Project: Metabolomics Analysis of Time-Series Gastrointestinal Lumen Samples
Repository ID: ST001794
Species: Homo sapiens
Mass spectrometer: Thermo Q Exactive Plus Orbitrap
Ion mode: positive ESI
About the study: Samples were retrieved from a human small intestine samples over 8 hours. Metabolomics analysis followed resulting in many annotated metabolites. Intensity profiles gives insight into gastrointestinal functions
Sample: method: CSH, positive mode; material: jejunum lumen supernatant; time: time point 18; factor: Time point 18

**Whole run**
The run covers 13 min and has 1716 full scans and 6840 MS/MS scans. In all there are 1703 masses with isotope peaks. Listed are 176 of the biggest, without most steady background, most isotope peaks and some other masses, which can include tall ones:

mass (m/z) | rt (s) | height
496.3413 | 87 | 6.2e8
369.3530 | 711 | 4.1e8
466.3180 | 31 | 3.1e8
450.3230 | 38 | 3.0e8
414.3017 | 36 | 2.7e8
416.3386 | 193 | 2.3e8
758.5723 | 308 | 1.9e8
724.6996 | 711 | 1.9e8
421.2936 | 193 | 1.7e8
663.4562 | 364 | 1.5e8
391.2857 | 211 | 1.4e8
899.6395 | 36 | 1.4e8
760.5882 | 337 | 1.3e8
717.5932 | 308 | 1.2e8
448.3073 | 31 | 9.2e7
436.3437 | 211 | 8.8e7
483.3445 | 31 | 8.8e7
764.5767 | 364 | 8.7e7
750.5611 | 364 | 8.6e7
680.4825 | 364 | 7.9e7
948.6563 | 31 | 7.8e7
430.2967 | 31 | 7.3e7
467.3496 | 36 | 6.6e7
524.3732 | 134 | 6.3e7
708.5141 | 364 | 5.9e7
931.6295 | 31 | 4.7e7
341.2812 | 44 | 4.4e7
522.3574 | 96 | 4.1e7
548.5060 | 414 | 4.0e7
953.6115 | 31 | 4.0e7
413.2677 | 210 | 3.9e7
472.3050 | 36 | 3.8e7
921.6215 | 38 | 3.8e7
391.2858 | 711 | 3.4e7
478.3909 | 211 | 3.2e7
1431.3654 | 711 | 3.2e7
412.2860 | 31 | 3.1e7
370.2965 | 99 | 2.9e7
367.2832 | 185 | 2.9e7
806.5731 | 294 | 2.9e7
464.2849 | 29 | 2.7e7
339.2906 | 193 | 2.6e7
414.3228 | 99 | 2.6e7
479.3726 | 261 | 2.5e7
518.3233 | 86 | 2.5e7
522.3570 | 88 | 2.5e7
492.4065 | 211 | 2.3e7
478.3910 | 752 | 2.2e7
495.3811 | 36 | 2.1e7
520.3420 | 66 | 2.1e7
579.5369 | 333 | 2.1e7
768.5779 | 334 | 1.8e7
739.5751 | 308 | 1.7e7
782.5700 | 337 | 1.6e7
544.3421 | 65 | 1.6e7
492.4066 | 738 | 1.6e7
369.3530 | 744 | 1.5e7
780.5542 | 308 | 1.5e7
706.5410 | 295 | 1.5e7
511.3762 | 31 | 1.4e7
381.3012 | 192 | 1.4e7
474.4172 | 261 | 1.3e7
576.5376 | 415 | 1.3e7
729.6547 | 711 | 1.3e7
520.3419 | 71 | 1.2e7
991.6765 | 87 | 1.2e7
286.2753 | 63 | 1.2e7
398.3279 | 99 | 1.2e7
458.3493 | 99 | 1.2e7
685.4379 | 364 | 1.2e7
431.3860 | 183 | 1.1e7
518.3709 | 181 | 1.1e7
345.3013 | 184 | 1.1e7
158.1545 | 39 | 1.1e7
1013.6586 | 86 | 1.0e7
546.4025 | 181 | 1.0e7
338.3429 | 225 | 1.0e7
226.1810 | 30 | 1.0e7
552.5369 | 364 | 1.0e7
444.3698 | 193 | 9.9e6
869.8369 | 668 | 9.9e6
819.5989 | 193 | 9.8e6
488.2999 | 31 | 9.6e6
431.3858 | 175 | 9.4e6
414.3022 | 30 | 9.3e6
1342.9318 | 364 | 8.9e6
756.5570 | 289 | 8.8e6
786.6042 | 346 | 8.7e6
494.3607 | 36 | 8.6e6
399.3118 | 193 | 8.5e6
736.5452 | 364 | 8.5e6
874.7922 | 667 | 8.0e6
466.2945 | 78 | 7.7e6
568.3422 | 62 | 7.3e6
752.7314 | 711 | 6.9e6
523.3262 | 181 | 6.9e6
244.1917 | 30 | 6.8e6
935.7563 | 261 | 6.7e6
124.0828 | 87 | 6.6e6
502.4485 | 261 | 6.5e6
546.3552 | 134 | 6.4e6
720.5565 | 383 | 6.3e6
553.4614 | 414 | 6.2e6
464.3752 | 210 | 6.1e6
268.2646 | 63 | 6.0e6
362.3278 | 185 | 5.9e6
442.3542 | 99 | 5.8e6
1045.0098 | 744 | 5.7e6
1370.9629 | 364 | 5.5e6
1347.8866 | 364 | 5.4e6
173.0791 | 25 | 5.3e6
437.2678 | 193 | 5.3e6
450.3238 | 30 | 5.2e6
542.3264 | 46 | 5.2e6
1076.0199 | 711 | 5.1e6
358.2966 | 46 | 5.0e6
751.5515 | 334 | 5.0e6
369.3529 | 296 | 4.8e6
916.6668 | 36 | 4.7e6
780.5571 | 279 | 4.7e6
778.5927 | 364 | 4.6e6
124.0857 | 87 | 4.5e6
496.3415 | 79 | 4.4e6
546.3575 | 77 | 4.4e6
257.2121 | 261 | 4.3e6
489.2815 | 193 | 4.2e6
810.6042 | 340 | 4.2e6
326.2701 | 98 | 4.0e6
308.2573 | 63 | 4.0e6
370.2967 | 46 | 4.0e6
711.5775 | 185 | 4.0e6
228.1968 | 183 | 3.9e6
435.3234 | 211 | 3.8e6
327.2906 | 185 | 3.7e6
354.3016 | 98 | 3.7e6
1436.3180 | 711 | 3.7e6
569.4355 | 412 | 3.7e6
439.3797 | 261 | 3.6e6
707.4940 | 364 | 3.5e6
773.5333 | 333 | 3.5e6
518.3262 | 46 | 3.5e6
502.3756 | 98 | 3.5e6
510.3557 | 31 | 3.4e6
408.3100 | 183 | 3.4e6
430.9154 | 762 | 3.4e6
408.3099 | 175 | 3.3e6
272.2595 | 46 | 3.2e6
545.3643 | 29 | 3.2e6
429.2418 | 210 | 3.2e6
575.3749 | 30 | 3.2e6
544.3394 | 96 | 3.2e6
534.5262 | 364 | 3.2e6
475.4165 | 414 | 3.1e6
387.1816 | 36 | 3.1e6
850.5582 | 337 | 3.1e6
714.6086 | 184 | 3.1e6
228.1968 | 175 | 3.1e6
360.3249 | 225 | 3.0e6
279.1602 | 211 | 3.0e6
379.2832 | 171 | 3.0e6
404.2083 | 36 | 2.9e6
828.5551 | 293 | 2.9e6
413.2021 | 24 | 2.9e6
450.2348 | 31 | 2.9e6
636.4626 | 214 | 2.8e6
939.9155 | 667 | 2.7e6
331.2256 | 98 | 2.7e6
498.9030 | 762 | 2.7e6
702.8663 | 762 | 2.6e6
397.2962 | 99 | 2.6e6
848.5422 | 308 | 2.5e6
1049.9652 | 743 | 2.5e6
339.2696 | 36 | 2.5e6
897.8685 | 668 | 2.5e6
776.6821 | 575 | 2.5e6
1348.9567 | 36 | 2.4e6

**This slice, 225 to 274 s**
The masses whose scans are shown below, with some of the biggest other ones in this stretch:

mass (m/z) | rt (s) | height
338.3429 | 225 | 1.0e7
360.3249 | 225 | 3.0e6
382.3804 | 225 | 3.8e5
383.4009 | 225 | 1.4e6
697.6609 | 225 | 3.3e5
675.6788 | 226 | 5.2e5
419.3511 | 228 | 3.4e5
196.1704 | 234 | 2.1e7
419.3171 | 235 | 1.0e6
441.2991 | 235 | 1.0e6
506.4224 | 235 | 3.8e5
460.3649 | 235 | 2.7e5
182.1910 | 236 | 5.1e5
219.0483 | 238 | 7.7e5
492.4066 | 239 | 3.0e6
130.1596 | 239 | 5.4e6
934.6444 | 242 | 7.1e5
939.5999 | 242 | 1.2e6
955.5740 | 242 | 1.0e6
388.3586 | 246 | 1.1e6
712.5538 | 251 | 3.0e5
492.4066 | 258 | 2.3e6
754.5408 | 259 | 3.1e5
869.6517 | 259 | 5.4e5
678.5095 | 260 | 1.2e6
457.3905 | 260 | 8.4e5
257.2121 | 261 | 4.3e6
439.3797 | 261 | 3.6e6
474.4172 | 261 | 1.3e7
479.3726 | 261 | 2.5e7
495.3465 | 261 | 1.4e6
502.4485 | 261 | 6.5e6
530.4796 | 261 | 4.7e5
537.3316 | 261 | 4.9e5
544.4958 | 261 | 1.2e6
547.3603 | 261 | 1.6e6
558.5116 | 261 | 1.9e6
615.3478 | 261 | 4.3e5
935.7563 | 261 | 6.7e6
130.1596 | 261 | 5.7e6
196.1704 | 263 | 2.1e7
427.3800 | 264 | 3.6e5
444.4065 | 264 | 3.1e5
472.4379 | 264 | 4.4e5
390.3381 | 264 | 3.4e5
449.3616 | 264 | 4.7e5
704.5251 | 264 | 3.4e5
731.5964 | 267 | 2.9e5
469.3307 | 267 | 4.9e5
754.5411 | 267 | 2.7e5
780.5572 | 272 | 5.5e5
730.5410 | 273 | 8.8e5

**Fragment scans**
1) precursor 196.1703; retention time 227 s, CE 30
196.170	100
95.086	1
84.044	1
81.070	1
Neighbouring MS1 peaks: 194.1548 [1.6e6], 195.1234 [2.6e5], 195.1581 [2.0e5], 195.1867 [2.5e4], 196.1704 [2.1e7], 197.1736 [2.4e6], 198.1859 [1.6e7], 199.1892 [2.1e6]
The ion is C12H22NO+. Estimated probability 1.00.

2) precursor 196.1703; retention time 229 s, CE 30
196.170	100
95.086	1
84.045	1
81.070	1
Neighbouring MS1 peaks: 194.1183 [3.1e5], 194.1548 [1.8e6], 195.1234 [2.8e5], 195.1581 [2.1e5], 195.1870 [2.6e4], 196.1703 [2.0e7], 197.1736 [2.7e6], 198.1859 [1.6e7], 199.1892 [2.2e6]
Fragment formulas: 95.086 C7H11+, 84.045 C4H6NO+, 81.070 C6H9+. The ion is C12H22NO+. Estimated probability 1.00.

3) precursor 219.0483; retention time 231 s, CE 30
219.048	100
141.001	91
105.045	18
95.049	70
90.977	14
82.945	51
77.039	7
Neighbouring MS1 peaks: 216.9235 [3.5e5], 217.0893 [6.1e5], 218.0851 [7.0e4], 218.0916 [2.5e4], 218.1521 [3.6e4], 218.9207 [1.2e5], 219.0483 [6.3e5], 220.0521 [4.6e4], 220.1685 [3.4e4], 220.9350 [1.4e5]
Fragment formulas: 141.001 C6H5O2S+, 95.049 C6H7O+, 77.039 C6H5+. Diphenylsulfone, O=S(=O)(c1ccccc1)c1ccccc1; C12H10O2S, [M+H]+. No standard was run. Estimated probability 0.91. Class: Benzene and substituted derivatives.
Chance of each structure for C12H10O2S [M+H]+: Diphenylsulfone, O=S(=O)(c1ccccc1)c1ccccc1 (0.91) | other (0.09)

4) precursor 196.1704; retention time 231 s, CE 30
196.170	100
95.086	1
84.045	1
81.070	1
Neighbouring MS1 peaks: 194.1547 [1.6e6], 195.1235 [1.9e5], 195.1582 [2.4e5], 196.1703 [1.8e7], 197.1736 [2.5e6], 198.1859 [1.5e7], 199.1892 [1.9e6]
Fragment formulas: 95.086 C7H11+, 84.045 C4H6NO+, 81.070 C6H9+. The ion is C12H22NO+. Estimated probability 1.00.

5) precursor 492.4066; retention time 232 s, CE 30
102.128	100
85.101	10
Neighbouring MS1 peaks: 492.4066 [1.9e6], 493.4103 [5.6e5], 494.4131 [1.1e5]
Best ion formula, uncertain: C30H54NO4+. Estimated probability 0.81.

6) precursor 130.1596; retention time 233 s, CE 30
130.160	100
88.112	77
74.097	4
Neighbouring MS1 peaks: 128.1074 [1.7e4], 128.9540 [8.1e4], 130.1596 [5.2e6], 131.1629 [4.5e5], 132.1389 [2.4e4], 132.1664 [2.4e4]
Fragments: 88.112 C5H14N+, 74.097 C4H12N+. The ion is C8H20N+. Estimated probability 1.00.

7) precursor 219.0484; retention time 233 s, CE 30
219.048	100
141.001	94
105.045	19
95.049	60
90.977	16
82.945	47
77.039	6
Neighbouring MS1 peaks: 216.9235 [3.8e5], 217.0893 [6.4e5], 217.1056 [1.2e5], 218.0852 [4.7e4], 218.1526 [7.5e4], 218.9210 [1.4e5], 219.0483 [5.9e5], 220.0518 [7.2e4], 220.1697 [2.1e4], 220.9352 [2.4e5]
Peaks explained: 141.001 C6H5O2S+, 95.049 C6H7O+, 77.039 C6H5+. Diphenylsulfone, O=S(=O)(c1ccccc1)c1ccccc1; C12H10O2S, [M+H]+. No standard was run. Estimated probability 0.91. Class: Benzene and substituted derivatives.
Chance of each structure for C12H10O2S [M+H]+: Diphenylsulfone, O=S(=O)(c1ccccc1)c1ccccc1 (0.91) | other (0.09)

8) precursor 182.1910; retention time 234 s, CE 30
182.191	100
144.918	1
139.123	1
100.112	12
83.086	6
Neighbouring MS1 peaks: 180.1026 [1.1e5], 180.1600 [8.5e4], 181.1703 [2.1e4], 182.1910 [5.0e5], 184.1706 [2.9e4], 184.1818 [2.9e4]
Fragments: 100.112 C6H14N+, 83.086 C6H11+. The ion is C12H24N+. Estimated probability 1.00.

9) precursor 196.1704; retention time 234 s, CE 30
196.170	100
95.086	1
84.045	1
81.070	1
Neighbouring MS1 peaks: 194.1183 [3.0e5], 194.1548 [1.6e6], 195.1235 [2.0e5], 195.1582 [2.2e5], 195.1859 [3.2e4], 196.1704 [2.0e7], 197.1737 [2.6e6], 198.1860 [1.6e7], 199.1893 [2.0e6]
Assigned ions: 95.086 C7H11+, 84.045 C4H6NO+, 81.070 C6H9+. The ion is C12H22NO+. Estimated probability 1.00.

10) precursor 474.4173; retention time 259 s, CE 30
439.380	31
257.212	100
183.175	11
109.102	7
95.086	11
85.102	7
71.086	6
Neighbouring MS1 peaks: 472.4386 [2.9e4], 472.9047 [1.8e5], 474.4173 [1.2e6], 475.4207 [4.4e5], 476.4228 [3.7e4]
Assigned product ions: 439.380 C27H51O4+, 257.212 C15H29O3+, 183.175 C12H23O+. [M+NH4]+ of DG 12:0_12:0, C27H52O5 (rule-based lipid annotation).

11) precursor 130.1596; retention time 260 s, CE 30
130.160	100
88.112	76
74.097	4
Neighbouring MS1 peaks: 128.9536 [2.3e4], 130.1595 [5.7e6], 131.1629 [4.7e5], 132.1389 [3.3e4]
Assigned product ions: 88.112 C5H14N+, 74.097 C4H12N+. The ion is C8H20N+. Estimated probability 1.00. Class: Organonitrogen compounds.

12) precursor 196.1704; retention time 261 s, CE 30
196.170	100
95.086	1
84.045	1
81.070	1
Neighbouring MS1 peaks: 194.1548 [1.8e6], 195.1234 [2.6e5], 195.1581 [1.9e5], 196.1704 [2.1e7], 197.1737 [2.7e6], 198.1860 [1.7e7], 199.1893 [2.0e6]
Assigned ions: 95.086 C7H11+, 84.045 C4H6NO+. The ion is C12H22NO+. Estimated probability 1.00.

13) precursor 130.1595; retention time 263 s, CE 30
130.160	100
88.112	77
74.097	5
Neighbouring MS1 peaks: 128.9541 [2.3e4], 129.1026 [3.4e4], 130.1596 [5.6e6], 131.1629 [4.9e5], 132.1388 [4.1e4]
Assigned ions: 88.112 C5H14N+, 74.097 C4H12N+. The ion is C8H20N+. Estimated probability 1.00. Class: Organonitrogen compounds.

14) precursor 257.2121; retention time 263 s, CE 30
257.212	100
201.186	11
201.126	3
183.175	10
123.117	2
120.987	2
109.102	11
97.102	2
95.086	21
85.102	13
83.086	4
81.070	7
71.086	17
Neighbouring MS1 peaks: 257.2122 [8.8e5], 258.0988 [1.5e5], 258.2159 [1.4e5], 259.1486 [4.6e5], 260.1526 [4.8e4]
Comes out with scan 10, whose fragments include this mass, so it may be a piece formed before the scan. Without that clue: Assigned product ions: 95.086 C7H11+, 85.102 C6H13+, 71.086 C5H11+. The ion is C15H29O3+. Estimated probability 1.00.

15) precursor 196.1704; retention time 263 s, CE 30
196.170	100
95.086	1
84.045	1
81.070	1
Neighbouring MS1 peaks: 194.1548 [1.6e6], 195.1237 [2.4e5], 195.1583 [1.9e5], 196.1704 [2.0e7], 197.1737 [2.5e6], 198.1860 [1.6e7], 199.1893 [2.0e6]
Peaks explained: 95.086 C7H11+, 84.045 C4H6NO+. The ion is C12H22NO+. Estimated probability 1.00.

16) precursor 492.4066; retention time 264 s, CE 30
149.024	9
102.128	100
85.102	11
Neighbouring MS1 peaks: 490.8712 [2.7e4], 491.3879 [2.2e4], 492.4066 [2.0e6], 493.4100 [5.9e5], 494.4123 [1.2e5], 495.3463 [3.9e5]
Assigned ions: 149.024 C8H5O3+, 85.102 C6H13+. Best ion formula, uncertain: C30H54NO4+. Estimated probability 0.81.

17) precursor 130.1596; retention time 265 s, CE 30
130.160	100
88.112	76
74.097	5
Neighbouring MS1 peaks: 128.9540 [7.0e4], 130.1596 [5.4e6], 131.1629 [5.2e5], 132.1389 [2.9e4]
Fragment formulas: 88.112 C5H14N+, 74.097 C4H12N+. The ion is C8H20N+. Estimated probability 1.00. Class: Organonitrogen compounds.

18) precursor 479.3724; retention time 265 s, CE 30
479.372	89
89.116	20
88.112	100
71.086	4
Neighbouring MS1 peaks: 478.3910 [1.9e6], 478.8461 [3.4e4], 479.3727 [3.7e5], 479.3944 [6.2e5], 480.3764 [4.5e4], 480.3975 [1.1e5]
Elutes with scan 10, and the two masses fit one molecule, C27H52O5, as [M+NH4]+ there and [M+Na]+ here. That would make the ion C27H52NaO5+.

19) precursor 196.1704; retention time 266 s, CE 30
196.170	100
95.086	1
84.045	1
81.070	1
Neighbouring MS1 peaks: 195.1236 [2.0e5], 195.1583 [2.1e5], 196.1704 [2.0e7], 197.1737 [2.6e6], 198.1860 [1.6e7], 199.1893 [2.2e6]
Assigned product ions: 95.086 C7H11+, 84.045 C4H6NO+, 81.070 C6H9+. The ion is C12H22NO+. Estimated probability 1.00.

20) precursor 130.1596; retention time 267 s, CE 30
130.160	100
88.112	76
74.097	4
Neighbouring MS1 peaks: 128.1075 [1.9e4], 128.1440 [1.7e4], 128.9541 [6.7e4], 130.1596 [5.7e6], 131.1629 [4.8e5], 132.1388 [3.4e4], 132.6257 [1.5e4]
Fragment formulas: 88.112 C5H14N+, 74.097 C4H12N+. The ion is C8H20N+. Estimated probability 1.00. Class: Organonitrogen compounds.

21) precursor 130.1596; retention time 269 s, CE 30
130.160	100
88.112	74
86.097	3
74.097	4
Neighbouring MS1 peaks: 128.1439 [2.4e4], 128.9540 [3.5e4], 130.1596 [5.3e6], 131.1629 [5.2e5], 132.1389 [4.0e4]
Peaks explained: 88.112 C5H14N+, 86.097 C5H12N+, 74.097 C4H12N+. The ion is C8H20N+. Estimated probability 1.00.

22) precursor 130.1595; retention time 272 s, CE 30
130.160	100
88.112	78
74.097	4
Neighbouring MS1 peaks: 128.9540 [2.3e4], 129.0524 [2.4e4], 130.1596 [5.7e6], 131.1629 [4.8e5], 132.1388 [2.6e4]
Fragments: 88.112 C5H14N+, 74.097 C4H12N+. The ion is C8H20N+. Estimated probability 1.00.

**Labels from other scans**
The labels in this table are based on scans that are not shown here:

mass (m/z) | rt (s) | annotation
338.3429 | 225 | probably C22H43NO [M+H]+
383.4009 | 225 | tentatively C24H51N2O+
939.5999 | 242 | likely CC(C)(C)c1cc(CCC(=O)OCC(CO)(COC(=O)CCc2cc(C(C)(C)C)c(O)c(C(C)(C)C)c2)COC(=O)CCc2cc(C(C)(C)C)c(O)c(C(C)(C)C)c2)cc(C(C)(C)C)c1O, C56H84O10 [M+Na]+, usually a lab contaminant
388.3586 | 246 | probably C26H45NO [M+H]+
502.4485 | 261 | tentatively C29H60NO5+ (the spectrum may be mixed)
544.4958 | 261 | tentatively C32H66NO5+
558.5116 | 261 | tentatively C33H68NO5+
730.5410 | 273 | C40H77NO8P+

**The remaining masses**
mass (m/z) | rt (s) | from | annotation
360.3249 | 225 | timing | probably [M+Na]+ of the molecule that gives 338.3429 (C22H43NO)
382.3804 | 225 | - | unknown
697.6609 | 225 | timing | probably [2M+Na]+ of the molecule that gives 338.3429 (C22H43NO)
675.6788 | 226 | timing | probably [2M+H]+ of the molecule that gives 338.3429 (C22H43NO)
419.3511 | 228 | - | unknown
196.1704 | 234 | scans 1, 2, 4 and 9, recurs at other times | C12H22NO+ (perhaps background, or a peak's tail)
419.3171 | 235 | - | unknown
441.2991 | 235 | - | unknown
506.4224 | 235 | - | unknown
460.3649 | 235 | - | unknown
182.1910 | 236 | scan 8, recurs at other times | C12H24N+ (perhaps background, or a peak's tail)
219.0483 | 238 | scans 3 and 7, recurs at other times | Diphenylsulfone, C12H10O2S [M+H]+, usually a lab contaminant (perhaps background, or a peak's tail)
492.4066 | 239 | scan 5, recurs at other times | tentatively C30H54NO4+ (perhaps background, or a peak's tail)
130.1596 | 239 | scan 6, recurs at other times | C8H20N+ (perhaps background, or a peak's tail)
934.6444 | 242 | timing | probably [M+NH4]+ of the molecule that gives 939.5999 (C56H84O10), usually a lab contaminant
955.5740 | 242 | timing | probably [M+K]+ of the molecule that gives 939.5999 (C56H84O10), usually a lab contaminant
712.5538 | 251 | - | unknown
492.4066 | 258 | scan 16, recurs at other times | tentatively C30H54NO4+ (perhaps background, or a peak's tail)
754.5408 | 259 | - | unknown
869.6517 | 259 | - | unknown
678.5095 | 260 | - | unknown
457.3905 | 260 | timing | probably [M+H]+ of the molecule that gives 474.4172 (DG 12:0_12:0)
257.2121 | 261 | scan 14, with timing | C15H29O3+, probably an in-source fragment of the molecule that gives 474.4172 (DG 12:0_12:0)
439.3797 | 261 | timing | probably [M+H-H2O]+ of the molecule that gives 474.4172 (DG 12:0_12:0)
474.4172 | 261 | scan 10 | DG 12:0_12:0, C27H52O5 [M+NH4]+
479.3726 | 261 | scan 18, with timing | probably [M+Na]+ of the molecule that gives 474.4172 (DG 12:0_12:0)
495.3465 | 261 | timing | probably [M+K]+ of the molecule that gives 474.4172 (DG 12:0_12:0)
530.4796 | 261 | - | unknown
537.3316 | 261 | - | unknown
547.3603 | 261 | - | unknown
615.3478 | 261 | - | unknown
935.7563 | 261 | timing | probably [2M+Na]+ of the molecule that gives 474.4172 (DG 12:0_12:0)
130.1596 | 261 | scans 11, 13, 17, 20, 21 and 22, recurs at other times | C8H20N+ (perhaps background, or a peak's tail)
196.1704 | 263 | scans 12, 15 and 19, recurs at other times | C12H22NO+ (perhaps background, or a peak's tail)
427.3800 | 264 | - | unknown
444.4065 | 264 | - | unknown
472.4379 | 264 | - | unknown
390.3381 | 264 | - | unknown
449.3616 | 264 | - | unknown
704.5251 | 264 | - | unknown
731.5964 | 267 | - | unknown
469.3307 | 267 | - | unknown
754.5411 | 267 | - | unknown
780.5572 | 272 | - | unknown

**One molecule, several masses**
- At 225 s, 4 masses probably come from one molecule, C22H43NO: 338.3429 [M+H]+, 360.3249 [M+Na]+, 675.6788 [2M+H]+ and 697.6609 [2M+Na]+.
- At 242 s, 3 masses probably come from one molecule, likely CC(C)(C)c1cc(CCC(=O)OCC(CO)(COC(=O)CCc2cc(C(C)(C)C)c(O)c(C(C)(C)C)c2)COC(=O)CCc2cc(C(C)(C)C)c(O)c(C(C)(C)C)c2)cc(C(C)(C)C)c1O (C56H84O10), usually a lab contaminant: 939.5999 [M+Na]+, 934.6444 [M+NH4]+ and 955.5740 [M+K]+.
- At 261 s, 7 masses probably come from one molecule, DG 12:0_12:0 (C27H52O5): 474.4172 [M+NH4]+, 457.3905 [M+H]+, 479.3726 [M+Na]+, 495.3465 [M+K]+, 439.3797 [M+H-H2O]+, 935.7563 [2M+Na]+ and 257.2121 fragment.